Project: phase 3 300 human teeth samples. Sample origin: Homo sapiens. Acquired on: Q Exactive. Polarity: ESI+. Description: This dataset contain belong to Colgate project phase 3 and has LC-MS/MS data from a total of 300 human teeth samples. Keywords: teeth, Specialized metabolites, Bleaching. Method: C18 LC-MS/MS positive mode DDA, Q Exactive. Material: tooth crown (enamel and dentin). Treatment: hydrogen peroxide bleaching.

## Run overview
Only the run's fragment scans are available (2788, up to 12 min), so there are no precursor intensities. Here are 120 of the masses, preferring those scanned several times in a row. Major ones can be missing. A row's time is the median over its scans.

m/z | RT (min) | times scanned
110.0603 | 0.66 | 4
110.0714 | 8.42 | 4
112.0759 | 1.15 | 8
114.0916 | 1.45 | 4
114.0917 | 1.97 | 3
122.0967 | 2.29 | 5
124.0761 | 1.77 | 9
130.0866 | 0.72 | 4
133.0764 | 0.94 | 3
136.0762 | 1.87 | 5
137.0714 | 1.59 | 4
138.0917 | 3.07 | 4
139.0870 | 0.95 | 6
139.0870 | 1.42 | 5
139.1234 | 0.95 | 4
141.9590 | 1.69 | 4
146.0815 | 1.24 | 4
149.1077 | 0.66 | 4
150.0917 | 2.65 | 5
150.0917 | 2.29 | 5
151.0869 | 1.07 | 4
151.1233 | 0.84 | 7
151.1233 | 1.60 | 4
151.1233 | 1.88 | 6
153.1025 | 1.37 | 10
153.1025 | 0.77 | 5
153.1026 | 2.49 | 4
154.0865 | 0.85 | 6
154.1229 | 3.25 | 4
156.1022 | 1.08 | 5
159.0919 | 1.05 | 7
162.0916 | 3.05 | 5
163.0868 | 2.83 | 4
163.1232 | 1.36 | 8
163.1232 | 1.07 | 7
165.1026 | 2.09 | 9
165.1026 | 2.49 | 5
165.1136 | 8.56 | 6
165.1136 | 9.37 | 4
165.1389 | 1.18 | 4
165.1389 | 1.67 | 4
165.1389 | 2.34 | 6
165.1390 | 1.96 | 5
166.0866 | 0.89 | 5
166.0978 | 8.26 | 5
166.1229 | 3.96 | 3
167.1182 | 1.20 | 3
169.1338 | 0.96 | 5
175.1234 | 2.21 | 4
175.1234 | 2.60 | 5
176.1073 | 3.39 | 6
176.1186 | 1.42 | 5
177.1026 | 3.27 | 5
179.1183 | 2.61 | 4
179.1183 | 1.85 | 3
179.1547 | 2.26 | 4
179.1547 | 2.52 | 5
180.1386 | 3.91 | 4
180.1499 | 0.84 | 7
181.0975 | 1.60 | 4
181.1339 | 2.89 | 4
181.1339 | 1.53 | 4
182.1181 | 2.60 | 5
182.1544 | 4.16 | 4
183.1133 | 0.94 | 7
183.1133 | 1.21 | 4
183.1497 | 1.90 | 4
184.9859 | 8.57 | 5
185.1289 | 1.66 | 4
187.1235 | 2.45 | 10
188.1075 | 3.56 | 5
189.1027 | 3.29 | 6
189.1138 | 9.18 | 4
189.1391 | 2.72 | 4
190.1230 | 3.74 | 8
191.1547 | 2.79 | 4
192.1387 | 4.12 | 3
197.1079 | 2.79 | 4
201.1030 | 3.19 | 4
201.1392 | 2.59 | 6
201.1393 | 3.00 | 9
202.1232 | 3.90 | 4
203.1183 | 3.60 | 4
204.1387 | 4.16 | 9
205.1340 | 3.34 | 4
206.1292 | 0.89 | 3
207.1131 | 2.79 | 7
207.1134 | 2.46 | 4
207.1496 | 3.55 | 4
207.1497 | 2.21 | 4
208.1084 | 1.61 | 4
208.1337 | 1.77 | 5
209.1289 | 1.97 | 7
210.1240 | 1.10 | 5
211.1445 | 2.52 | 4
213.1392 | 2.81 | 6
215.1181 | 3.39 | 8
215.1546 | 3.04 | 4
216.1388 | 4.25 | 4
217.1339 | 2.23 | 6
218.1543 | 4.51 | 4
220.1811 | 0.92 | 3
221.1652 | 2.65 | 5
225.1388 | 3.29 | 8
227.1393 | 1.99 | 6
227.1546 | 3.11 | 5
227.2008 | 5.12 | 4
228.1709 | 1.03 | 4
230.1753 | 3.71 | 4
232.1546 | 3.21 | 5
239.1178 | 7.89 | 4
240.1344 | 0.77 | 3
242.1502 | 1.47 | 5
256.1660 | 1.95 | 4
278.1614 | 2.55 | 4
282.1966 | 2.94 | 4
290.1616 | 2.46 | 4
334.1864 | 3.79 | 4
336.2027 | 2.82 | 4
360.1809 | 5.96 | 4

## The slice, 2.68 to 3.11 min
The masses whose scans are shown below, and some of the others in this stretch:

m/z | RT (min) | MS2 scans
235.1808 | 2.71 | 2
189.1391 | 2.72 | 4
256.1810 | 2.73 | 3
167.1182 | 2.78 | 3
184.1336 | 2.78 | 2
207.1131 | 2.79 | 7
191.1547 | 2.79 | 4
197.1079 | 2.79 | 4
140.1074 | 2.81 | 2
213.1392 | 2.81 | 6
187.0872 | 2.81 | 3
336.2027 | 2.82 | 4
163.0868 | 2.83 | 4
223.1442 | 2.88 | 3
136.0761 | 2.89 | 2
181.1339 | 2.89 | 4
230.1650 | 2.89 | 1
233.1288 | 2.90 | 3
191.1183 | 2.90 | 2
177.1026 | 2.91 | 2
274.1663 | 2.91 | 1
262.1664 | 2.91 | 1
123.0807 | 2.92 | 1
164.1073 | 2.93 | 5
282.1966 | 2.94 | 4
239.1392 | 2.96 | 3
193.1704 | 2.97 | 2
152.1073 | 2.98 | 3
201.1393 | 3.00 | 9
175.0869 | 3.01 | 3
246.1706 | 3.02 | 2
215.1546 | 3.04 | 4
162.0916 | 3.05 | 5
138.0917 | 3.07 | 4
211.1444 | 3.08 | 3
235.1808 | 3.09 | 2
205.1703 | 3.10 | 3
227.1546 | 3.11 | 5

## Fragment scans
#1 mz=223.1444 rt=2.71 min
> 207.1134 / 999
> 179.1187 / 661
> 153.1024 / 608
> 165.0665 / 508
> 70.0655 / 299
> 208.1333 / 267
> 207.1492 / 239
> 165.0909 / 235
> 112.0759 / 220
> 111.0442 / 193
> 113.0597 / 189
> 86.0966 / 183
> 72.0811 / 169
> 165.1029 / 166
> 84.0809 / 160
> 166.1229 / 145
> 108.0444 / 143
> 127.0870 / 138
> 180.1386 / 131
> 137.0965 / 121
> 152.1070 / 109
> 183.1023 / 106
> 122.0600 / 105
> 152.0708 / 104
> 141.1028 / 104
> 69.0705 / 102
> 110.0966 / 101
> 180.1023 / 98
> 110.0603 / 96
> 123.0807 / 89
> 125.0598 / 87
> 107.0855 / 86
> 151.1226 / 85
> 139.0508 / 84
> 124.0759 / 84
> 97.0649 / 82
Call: Best ion formula, uncertain: C12H19N2O2+.
Peak assignments:
- 69.0705 = C5H9+
- 70.0655 = C4H8N+
- 72.0811 = C4H10N+
- 84.0809 = C5H10N+
- 86.0966 = C5H12N+
- 97.0649 = C6H9O+
- 107.0855 = C8H11+
- 108.0444 = C6H6NO+
- 110.0603 = C6H8NO+
- 110.0966 = C7H12N+
- 111.0442 = C6H7O2+
- 112.0759 = C6H10NO+
- 113.0597 = C6H9O2+
- 122.0600 = C7H8NO+
- 123.0807 = C8H11O+
- 124.0759 = C7H10NO+
- 125.0598 = C7H9O2+
- 127.0870 = C6H11N2O+
- 137.0965 = C9H13O+
- 139.0508 = C6H7N2O2+
- 141.1028 = C7H13N2O+
- 151.1226 = C9H15N2+
- 152.0708 = C8H10NO2+
- 152.1070 = C9H14NO+
- 153.1024 = C8H13N2O+
- 165.0665 = C8H9N2O2+
- 165.0909 = C10H13O2+
- 165.1029 = C9H13N2O+
- 166.1229 = C10H16NO+
- 179.1187 = C10H15N2O+
- 180.1023 = C10H14NO2+
- 180.1386 = C11H18NO+
- 207.1134 = C11H15N2O2+

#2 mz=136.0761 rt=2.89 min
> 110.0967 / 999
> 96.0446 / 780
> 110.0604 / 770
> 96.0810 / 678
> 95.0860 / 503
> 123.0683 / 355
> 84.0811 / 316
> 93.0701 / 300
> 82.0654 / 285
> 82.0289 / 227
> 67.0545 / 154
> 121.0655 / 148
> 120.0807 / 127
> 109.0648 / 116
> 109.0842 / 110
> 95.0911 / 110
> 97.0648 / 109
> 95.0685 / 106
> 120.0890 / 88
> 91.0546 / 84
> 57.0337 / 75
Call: Best ion formula, uncertain: C8H10NO+.
Peak assignments:
- 57.0337 = C3H5O+
- 67.0545 = C5H7+
- 82.0289 = C4H4NO+
- 82.0654 = C5H8N+
- 91.0546 = C7H7+
- 93.0701 = C7H9+
- 96.0446 = C5H6NO+
- 97.0648 = C6H9O+
- 109.0648 = C7H9O+
- 110.0604 = C6H8NO+
- 123.0683 = C7H9NO+•

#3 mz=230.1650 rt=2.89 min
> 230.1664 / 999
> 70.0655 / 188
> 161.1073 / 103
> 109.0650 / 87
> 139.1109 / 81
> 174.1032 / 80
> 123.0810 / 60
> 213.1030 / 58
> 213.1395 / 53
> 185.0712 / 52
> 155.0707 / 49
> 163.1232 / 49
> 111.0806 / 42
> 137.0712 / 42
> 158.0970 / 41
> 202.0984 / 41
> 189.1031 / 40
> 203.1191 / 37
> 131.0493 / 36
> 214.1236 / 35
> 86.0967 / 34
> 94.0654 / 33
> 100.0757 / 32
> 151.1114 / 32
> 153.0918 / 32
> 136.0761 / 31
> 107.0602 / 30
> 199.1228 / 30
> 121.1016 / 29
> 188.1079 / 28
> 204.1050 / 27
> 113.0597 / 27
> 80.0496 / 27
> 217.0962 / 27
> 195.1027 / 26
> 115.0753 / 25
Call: C14H20N3+; most likely C14H19N3 as [M+H]+. No structure assigned. This scan alone may not settle the call.
Peak assignments:
- 70.0655 = C4H8N+
- 80.0496 = C5H6N+
- 86.0967 = C5H12N+
- 94.0654 = C6H8N+
- 107.0602 = C6H7N2+
- 121.1016 = C9H13+
- 151.1114 = C8H13N3+•
- 158.0970 = C11H12N+
- 161.1073 = C10H13N2+
- 163.1232 = C10H15N2+
- 174.1032 = C10H12N3+
- 199.1228 = C13H15N2+
- 213.1395 = C14H17N2+
- 230.1664 = C14H20N3+ (precursor)

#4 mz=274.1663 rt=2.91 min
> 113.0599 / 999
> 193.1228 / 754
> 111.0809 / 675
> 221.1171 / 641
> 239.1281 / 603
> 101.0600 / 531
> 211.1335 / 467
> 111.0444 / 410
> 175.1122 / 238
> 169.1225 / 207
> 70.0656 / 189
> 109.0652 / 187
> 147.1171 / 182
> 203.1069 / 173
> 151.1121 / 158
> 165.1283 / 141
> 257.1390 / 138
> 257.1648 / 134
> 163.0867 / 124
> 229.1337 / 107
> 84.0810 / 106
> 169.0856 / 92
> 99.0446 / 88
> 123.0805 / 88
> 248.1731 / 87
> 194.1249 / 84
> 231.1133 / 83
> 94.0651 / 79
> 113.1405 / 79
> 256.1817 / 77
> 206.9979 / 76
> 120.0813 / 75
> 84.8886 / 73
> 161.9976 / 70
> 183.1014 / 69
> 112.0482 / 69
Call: C13H24NO5+; most likely C13H20O5 as [M+NH4]+. No structure assigned.
Chance of each structure for C13H20O5 [M+NH4]+:
- CC1CC(C)(C2OC(=O)C(C)C(O)C2C)OC1=O, p=0.37
- CC(=O)C1(C)CC2(O)CC(C)(C(C)=O)OC2(C)O1, p=0.08
- none of these, p=0.55
Peak assignments:
- 99.0446 = C5H7O2+
- 101.0600 = C5H9O2+
- 109.0652 = C7H9O+
- 111.0444 = C6H7O2+
- 111.0809 = C7H11O+
- 113.0599 = C6H9O2+
- 123.0805 = C8H11O+
- 147.1171 = C11H15+
- 151.1121 = C10H15O+
- 165.1283 = C11H17O+
- 169.0856 = C9H13O3+
- 169.1225 = C10H17O2+
- 175.1122 = C12H15O+
- 183.1014 = C10H15O3+
- 193.1228 = C12H17O2+
- 203.1069 = C13H15O2+
- 211.1335 = C12H19O3+
- 221.1171 = C13H17O3+
- 239.1281 = C13H19O4+
- 257.1390 = C13H21O5+

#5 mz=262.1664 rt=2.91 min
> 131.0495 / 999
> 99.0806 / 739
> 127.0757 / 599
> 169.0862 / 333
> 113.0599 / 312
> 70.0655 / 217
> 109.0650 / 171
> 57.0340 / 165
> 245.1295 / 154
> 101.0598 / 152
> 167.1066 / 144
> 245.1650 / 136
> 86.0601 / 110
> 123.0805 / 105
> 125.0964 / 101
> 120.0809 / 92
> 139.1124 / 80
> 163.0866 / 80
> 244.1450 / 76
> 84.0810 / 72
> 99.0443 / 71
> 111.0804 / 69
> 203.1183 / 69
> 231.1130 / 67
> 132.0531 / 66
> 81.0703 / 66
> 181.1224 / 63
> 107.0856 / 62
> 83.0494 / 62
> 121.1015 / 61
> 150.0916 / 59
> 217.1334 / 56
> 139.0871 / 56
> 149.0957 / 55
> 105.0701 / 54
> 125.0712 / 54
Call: Fragments with one fitting formula: 163.0866 C9H11N2O+, 139.1124 C9H15O+, 139.0871 C7H11N2O+, 127.0757 C7H11O2+, 125.0964 C8H13O+, 125.0712 C6H9N2O+, 113.0599 C6H9O2+, 111.0804 C7H11O+, 101.0598 C5H9O2+, 99.0806 C6H11O+, 99.0443 C5H7O2+, 86.0601 C4H8NO+, 84.0810 C5H10N+, 83.0494 C5H7O+, 81.0703 C6H9+, 70.0655 C4H8N+, 57.0340 C3H5O+. Often a marker: 70.0655 (proline immonium); isomers are possible.

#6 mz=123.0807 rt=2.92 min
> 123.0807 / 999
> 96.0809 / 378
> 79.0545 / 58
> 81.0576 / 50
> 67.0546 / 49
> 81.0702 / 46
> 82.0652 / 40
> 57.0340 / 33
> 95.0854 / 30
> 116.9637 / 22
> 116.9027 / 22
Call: C8H11O+; most likely C8H10O as [M+H]+. No structure assigned.

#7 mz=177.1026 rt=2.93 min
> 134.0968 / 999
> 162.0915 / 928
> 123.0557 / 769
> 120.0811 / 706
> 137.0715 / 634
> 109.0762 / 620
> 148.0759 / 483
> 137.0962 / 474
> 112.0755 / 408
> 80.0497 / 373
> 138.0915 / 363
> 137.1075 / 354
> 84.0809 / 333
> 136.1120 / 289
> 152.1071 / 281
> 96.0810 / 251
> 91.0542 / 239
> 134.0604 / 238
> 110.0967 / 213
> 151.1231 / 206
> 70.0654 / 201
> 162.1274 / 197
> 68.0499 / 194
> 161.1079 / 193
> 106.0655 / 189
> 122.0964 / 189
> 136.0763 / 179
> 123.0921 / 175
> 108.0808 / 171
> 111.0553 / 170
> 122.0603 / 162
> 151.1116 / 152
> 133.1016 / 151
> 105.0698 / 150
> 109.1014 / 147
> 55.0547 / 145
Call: Best ion formula, uncertain: C10H13N2O+.
Chance of each structure for C10H14N2O2 [M+H-H2O]+:
- O=C1C2CCCN2C(=O)C2CCCN12, p=0.14
- none of these, p=0.86
Peak assignments:
- 55.0547 = C4H7+
- 68.0499 = C4H6N+
- 70.0654 = C4H8N+
- 80.0497 = C5H6N+
- 84.0809 = C5H10N+
- 91.0542 = C7H7+
- 96.0810 = C6H10N+
- 105.0698 = C8H9+
- 106.0655 = C7H8N+
- 108.0808 = C7H10N+
- 109.0762 = C6H9N2+
- 109.1014 = C8H13+
- 110.0967 = C7H12N+
- 111.0553 = C5H7N2O+
- 112.0755 = C6H10NO+
- 120.0811 = C8H10N+
- 122.0603 = C7H8NO+
- 122.0964 = C8H12N+
- 123.0557 = C6H7N2O+
- 123.0921 = C7H11N2+
- 134.0604 = C8H8NO+
- 134.0968 = C9H12N+
- 136.0763 = C8H10NO+
- 137.0715 = C7H9N2O+
- 137.0962 = C9H13O+
- 138.0915 = C8H12NO+
- 148.0759 = C9H10NO+

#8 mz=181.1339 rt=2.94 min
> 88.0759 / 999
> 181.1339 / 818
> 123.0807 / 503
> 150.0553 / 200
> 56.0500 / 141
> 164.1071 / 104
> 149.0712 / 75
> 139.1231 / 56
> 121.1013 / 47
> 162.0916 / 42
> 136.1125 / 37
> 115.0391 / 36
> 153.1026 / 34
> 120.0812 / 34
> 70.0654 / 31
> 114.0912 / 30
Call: The ion is C10H17N2O+.
Peak assignments:
- 56.0500 = C3H6N+
- 88.0759 = C4H10NO+
- 121.1013 = C9H13+
- 123.0807 = C8H11O+
- 139.1231 = C8H15N2+
- 164.1071 = C10H14NO+
- 181.1339 = C10H17N2O+ (precursor)

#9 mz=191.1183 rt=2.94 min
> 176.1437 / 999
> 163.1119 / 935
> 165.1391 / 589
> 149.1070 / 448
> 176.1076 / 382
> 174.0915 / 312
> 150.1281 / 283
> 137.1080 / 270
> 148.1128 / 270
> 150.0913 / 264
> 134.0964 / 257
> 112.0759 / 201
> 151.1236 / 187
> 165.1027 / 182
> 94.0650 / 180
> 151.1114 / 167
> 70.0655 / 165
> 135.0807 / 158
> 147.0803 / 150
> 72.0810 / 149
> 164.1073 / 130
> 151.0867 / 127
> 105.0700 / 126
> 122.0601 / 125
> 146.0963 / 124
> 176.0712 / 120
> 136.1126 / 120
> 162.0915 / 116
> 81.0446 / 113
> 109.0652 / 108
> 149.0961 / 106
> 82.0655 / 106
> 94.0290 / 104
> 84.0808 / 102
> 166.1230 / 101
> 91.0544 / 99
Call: Best ion formula, uncertain: C11H15N2O+.
Peak assignments:
- 70.0655 = C4H8N+
- 72.0810 = C4H10N+
- 81.0446 = C4H5N2+
- 82.0655 = C5H8N+
- 84.0808 = C5H10N+
- 91.0544 = C7H7+
- 94.0290 = C5H4NO+
- 94.0650 = C6H8N+
- 105.0700 = C8H9+
- 109.0652 = C7H9O+
- 112.0759 = C6H10NO+
- 122.0601 = C7H8NO+
- 134.0964 = C9H12N+
- 135.0807 = C9H11O+
- 136.1126 = C9H14N+
- 137.1080 = C8H13N2+
- 146.0963 = C10H12N+
- 147.0803 = C10H11O+
- 148.1128 = C10H14N+
- 149.0961 = C10H13O+
- 149.1070 = C9H13N2+
- 150.0913 = C9H12NO+
- 151.0867 = C8H11N2O+
- 151.1114 = C10H15O+
- 162.0915 = C10H12NO+
- 164.1073 = C10H14NO+
- 165.1027 = C9H13N2O+
- 174.0915 = C11H12NO+

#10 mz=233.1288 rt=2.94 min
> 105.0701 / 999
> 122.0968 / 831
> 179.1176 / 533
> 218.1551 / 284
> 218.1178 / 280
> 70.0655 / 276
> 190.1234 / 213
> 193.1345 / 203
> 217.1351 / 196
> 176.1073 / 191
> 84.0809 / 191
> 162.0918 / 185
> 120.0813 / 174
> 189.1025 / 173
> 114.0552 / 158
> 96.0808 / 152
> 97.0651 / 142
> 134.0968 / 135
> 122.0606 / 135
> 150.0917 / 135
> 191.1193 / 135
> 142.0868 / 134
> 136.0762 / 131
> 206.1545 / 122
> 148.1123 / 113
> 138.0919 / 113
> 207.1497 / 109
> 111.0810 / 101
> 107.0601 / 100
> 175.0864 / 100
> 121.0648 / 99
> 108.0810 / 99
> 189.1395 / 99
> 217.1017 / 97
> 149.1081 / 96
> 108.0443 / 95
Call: Best ion formula, uncertain: C13H17N2O2+.
Peak assignments:
- 70.0655 = C4H8N+
- 84.0809 = C5H10N+
- 96.0808 = C6H10N+
- 97.0651 = C6H9O+
- 105.0701 = C8H9+
- 107.0601 = C6H7N2+
- 108.0443 = C6H6NO+
- 108.0810 = C7H10N+
- 111.0810 = C7H11O+
- 114.0552 = C5H8NO2+
- 120.0813 = C8H10N+
- 121.0648 = C8H9O+
- 122.0606 = C7H8NO+
- 122.0968 = C8H12N+
- 134.0968 = C9H12N+
- 136.0762 = C8H10NO+
- 138.0919 = C8H12NO+
- 142.0868 = C7H12NO2+
- 148.1123 = C10H14N+
- 149.1081 = C9H13N2+
- 150.0917 = C9H12NO+
- 162.0918 = C10H12NO+
- 175.0864 = C10H11N2O+
- 176.1073 = C11H14NO+
- 179.1176 = C10H15N2O+
- 189.1025 = C11H13N2O+
- 189.1395 = C12H17N2+
- 190.1234 = C12H16NO+
- 191.1193 = C11H15N2O+

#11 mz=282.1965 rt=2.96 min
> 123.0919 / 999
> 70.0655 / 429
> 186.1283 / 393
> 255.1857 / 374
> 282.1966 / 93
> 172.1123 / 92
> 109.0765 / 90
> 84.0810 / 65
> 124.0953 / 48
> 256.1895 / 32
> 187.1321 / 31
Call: The ion is C18H24N3+.
Peak assignments:
- 70.0655 = C4H8N+
- 84.0810 = C5H10N+
- 109.0765 = C6H9N2+
- 123.0919 = C7H11N2+
- 172.1123 = C12H14N+
- 186.1283 = C13H16N+
- 255.1857 = C17H23N2+
- 282.1966 = C18H24N3+ (precursor)

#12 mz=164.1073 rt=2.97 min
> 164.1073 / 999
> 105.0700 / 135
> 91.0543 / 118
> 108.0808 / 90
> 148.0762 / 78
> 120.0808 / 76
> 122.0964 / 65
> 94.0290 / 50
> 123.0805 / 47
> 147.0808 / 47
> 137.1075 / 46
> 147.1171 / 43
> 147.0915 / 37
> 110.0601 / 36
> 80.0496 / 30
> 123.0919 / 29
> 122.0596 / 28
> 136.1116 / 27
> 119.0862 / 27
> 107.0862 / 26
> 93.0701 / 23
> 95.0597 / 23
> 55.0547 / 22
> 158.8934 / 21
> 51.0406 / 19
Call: The ion is C10H14NO+.
Peak assignments:
- 55.0547 = C4H7+
- 80.0496 = C5H6N+
- 91.0543 = C7H7+
- 93.0701 = C7H9+
- 94.0290 = C5H4NO+
- 105.0700 = C8H9+
- 107.0862 = C8H11+
- 108.0808 = C7H10N+
- 110.0601 = C6H8NO+
- 119.0862 = C9H11+
- 120.0808 = C8H10N+
- 122.0596 = C7H8NO+
- 122.0964 = C8H12N+
- 123.0805 = C8H11O+
- 136.1116 = C9H14N+
- 147.0808 = C10H11O+
- 148.0762 = C9H10NO+
- 164.1073 = C10H14NO+ (precursor)

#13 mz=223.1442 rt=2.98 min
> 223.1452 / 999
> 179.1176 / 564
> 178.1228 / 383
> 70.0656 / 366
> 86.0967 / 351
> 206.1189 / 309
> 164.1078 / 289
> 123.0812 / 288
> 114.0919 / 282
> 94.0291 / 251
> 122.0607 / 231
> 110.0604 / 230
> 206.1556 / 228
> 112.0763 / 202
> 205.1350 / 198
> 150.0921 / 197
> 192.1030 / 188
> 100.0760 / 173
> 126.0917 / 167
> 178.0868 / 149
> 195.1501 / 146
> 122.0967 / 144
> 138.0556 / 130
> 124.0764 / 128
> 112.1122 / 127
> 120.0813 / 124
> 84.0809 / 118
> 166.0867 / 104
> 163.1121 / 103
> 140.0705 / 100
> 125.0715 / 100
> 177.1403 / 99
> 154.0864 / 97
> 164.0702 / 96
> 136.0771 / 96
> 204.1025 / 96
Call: The ion is C12H19N2O2+.
Peak assignments:
- 70.0656 = C4H8N+
- 84.0809 = C5H10N+
- 86.0967 = C5H12N+
- 94.0291 = C5H4NO+
- 100.0760 = C5H10NO+
- 110.0604 = C6H8NO+
- 112.0763 = C6H10NO+
- 112.1122 = C7H14N+
- 114.0919 = C6H12NO+
- 120.0813 = C8H10N+
- 122.0607 = C7H8NO+
- 122.0967 = C8H12N+
- 123.0812 = C8H11O+
- 124.0764 = C7H10NO+
- 125.0715 = C6H9N2O+
- 126.0917 = C7H12NO+
- 138.0556 = C7H8NO2+
- 140.0705 = C7H10NO2+
- 150.0921 = C9H12NO+
- 154.0864 = C8H12NO2+
- 163.1121 = C11H15O+
- 164.0702 = C9H10NO2+
- 164.1078 = C10H14NO+
- 166.0867 = C9H12NO2+
- 178.0868 = C10H12NO2+
- 178.1228 = C11H16NO+
- 179.1176 = C10H15N2O+
- 192.1030 = C11H14NO2+
- 195.1501 = C11H19N2O+
- 205.1350 = C12H17N2O+
- 206.1189 = C12H16NO2+
- 223.1452 = C12H19N2O2+ (precursor)

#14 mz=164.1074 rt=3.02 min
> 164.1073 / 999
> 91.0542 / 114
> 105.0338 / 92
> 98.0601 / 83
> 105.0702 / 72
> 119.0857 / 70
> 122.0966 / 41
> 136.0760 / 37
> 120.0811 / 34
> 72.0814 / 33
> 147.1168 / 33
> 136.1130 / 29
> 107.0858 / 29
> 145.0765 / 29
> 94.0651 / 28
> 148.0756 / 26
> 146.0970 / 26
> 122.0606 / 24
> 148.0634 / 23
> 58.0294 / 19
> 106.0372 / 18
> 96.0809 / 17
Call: The ion is C10H14NO+.
Peak assignments:
- 58.0294 = C2H4NO+
- 72.0814 = C4H10N+
- 91.0542 = C7H7+
- 94.0651 = C6H8N+
- 96.0809 = C6H10N+
- 98.0601 = C5H8NO+
- 105.0338 = C7H5O+
- 105.0702 = C8H9+
- 107.0858 = C8H11+
- 119.0857 = C9H11+
- 120.0811 = C8H10N+
- 122.0606 = C7H8NO+
- 122.0966 = C8H12N+
- 136.0760 = C8H10NO+
- 136.1130 = C9H14N+
- 146.0970 = C10H12N+
- 148.0756 = C9H10NO+
- 164.1073 = C10H14NO+ (precursor)

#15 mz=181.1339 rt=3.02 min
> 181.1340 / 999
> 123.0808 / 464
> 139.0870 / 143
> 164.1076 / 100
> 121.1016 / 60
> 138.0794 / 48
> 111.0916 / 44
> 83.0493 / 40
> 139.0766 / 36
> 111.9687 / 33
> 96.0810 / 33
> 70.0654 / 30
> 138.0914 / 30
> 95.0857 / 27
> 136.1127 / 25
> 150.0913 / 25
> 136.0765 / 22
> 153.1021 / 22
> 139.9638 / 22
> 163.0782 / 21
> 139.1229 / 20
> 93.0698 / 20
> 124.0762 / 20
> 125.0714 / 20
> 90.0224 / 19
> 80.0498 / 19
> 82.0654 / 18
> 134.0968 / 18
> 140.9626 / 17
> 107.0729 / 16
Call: The ion is C10H17N2O+.
Peak assignments:
- 70.0654 = C4H8N+
- 83.0493 = C5H7O+
- 93.0698 = C7H9+
- 95.0857 = C7H11+
- 96.0810 = C6H10N+
- 111.0916 = C6H11N2+
- 121.1016 = C9H13+
- 123.0808 = C8H11O+
- 124.0762 = C7H10NO+
- 125.0714 = C6H9N2O+
- 136.0765 = C8H10NO+
- 136.1127 = C9H14N+
- 138.0794 = C7H10N2O+•
- 138.0914 = C8H12NO+
- 139.0870 = C7H11N2O+
- 139.1229 = C8H15N2+
- 150.0913 = C9H12NO+
- 153.1021 = C8H13N2O+
- 164.1076 = C10H14NO+
- 181.1340 = C10H17N2O+ (precursor)

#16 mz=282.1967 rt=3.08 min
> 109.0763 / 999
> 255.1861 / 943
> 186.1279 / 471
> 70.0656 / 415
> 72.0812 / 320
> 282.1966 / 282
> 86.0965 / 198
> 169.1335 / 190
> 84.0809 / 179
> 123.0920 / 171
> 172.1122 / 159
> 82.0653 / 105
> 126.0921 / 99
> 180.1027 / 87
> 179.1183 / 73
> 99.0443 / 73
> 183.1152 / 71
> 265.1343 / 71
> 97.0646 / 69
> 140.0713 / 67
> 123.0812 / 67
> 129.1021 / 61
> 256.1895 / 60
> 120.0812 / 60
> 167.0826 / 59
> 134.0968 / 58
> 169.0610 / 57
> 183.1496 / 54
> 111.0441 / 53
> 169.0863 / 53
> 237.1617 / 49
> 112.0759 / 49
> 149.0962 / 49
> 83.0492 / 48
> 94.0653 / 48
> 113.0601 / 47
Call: Best ion formula, uncertain: C18H24N3+.
Peak assignments:
- 70.0656 = C4H8N+
- 72.0812 = C4H10N+
- 82.0653 = C5H8N+
- 84.0809 = C5H10N+
- 86.0965 = C5H12N+
- 94.0653 = C6H8N+
- 109.0763 = C6H9N2+
- 120.0812 = C8H10N+
- 123.0920 = C7H11N2+
- 134.0968 = C9H12N+
- 172.1122 = C12H14N+
- 186.1279 = C13H16N+
- 255.1861 = C17H23N2+
- 282.1966 = C18H24N3+ (precursor)

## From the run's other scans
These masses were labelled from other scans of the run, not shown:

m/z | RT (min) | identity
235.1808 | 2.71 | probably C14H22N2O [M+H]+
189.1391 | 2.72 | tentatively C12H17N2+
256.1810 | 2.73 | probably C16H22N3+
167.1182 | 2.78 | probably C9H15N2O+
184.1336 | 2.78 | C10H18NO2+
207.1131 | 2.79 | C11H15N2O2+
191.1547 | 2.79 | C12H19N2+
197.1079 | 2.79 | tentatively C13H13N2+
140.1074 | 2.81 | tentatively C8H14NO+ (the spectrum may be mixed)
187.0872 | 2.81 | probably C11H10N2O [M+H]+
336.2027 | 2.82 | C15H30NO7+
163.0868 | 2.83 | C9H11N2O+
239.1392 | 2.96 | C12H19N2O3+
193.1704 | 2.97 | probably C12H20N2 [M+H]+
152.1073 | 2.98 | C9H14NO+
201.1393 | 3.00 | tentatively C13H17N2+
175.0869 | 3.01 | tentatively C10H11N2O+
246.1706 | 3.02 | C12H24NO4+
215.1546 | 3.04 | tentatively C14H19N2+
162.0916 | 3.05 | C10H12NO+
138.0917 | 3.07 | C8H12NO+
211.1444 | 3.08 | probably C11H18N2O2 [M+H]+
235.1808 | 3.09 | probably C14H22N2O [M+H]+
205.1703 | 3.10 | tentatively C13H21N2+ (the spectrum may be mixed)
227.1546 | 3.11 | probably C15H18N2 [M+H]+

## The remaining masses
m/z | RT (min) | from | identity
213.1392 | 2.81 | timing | probably [M+H-NH3]+ of the molecule that gives 230.1650 (C14H19N3)
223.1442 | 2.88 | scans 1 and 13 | tentatively C12H19N2O2+
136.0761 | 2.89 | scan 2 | tentatively C8H10NO+
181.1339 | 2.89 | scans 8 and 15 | C10H17N2O+
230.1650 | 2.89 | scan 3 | probably C14H19N3 [M+H]+
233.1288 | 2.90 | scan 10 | tentatively C13H17N2O2+
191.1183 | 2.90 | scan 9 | tentatively C11H15N2O+
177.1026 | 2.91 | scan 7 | tentatively C10H13N2O+
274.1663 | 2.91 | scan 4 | probably C13H20O5 [M+NH4]+
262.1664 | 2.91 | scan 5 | not assigned
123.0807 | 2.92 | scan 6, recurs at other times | probably C8H10O [M+H]+ (perhaps background, or a peak's tail)
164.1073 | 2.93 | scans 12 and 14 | C10H14NO+
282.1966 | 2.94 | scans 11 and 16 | C18H24N3+

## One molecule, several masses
- At 2.89 min, 2 masses probably come from one molecule, C14H19N3: 230.1650 [M+H]+ and 213.1392 [M+H-NH3]+.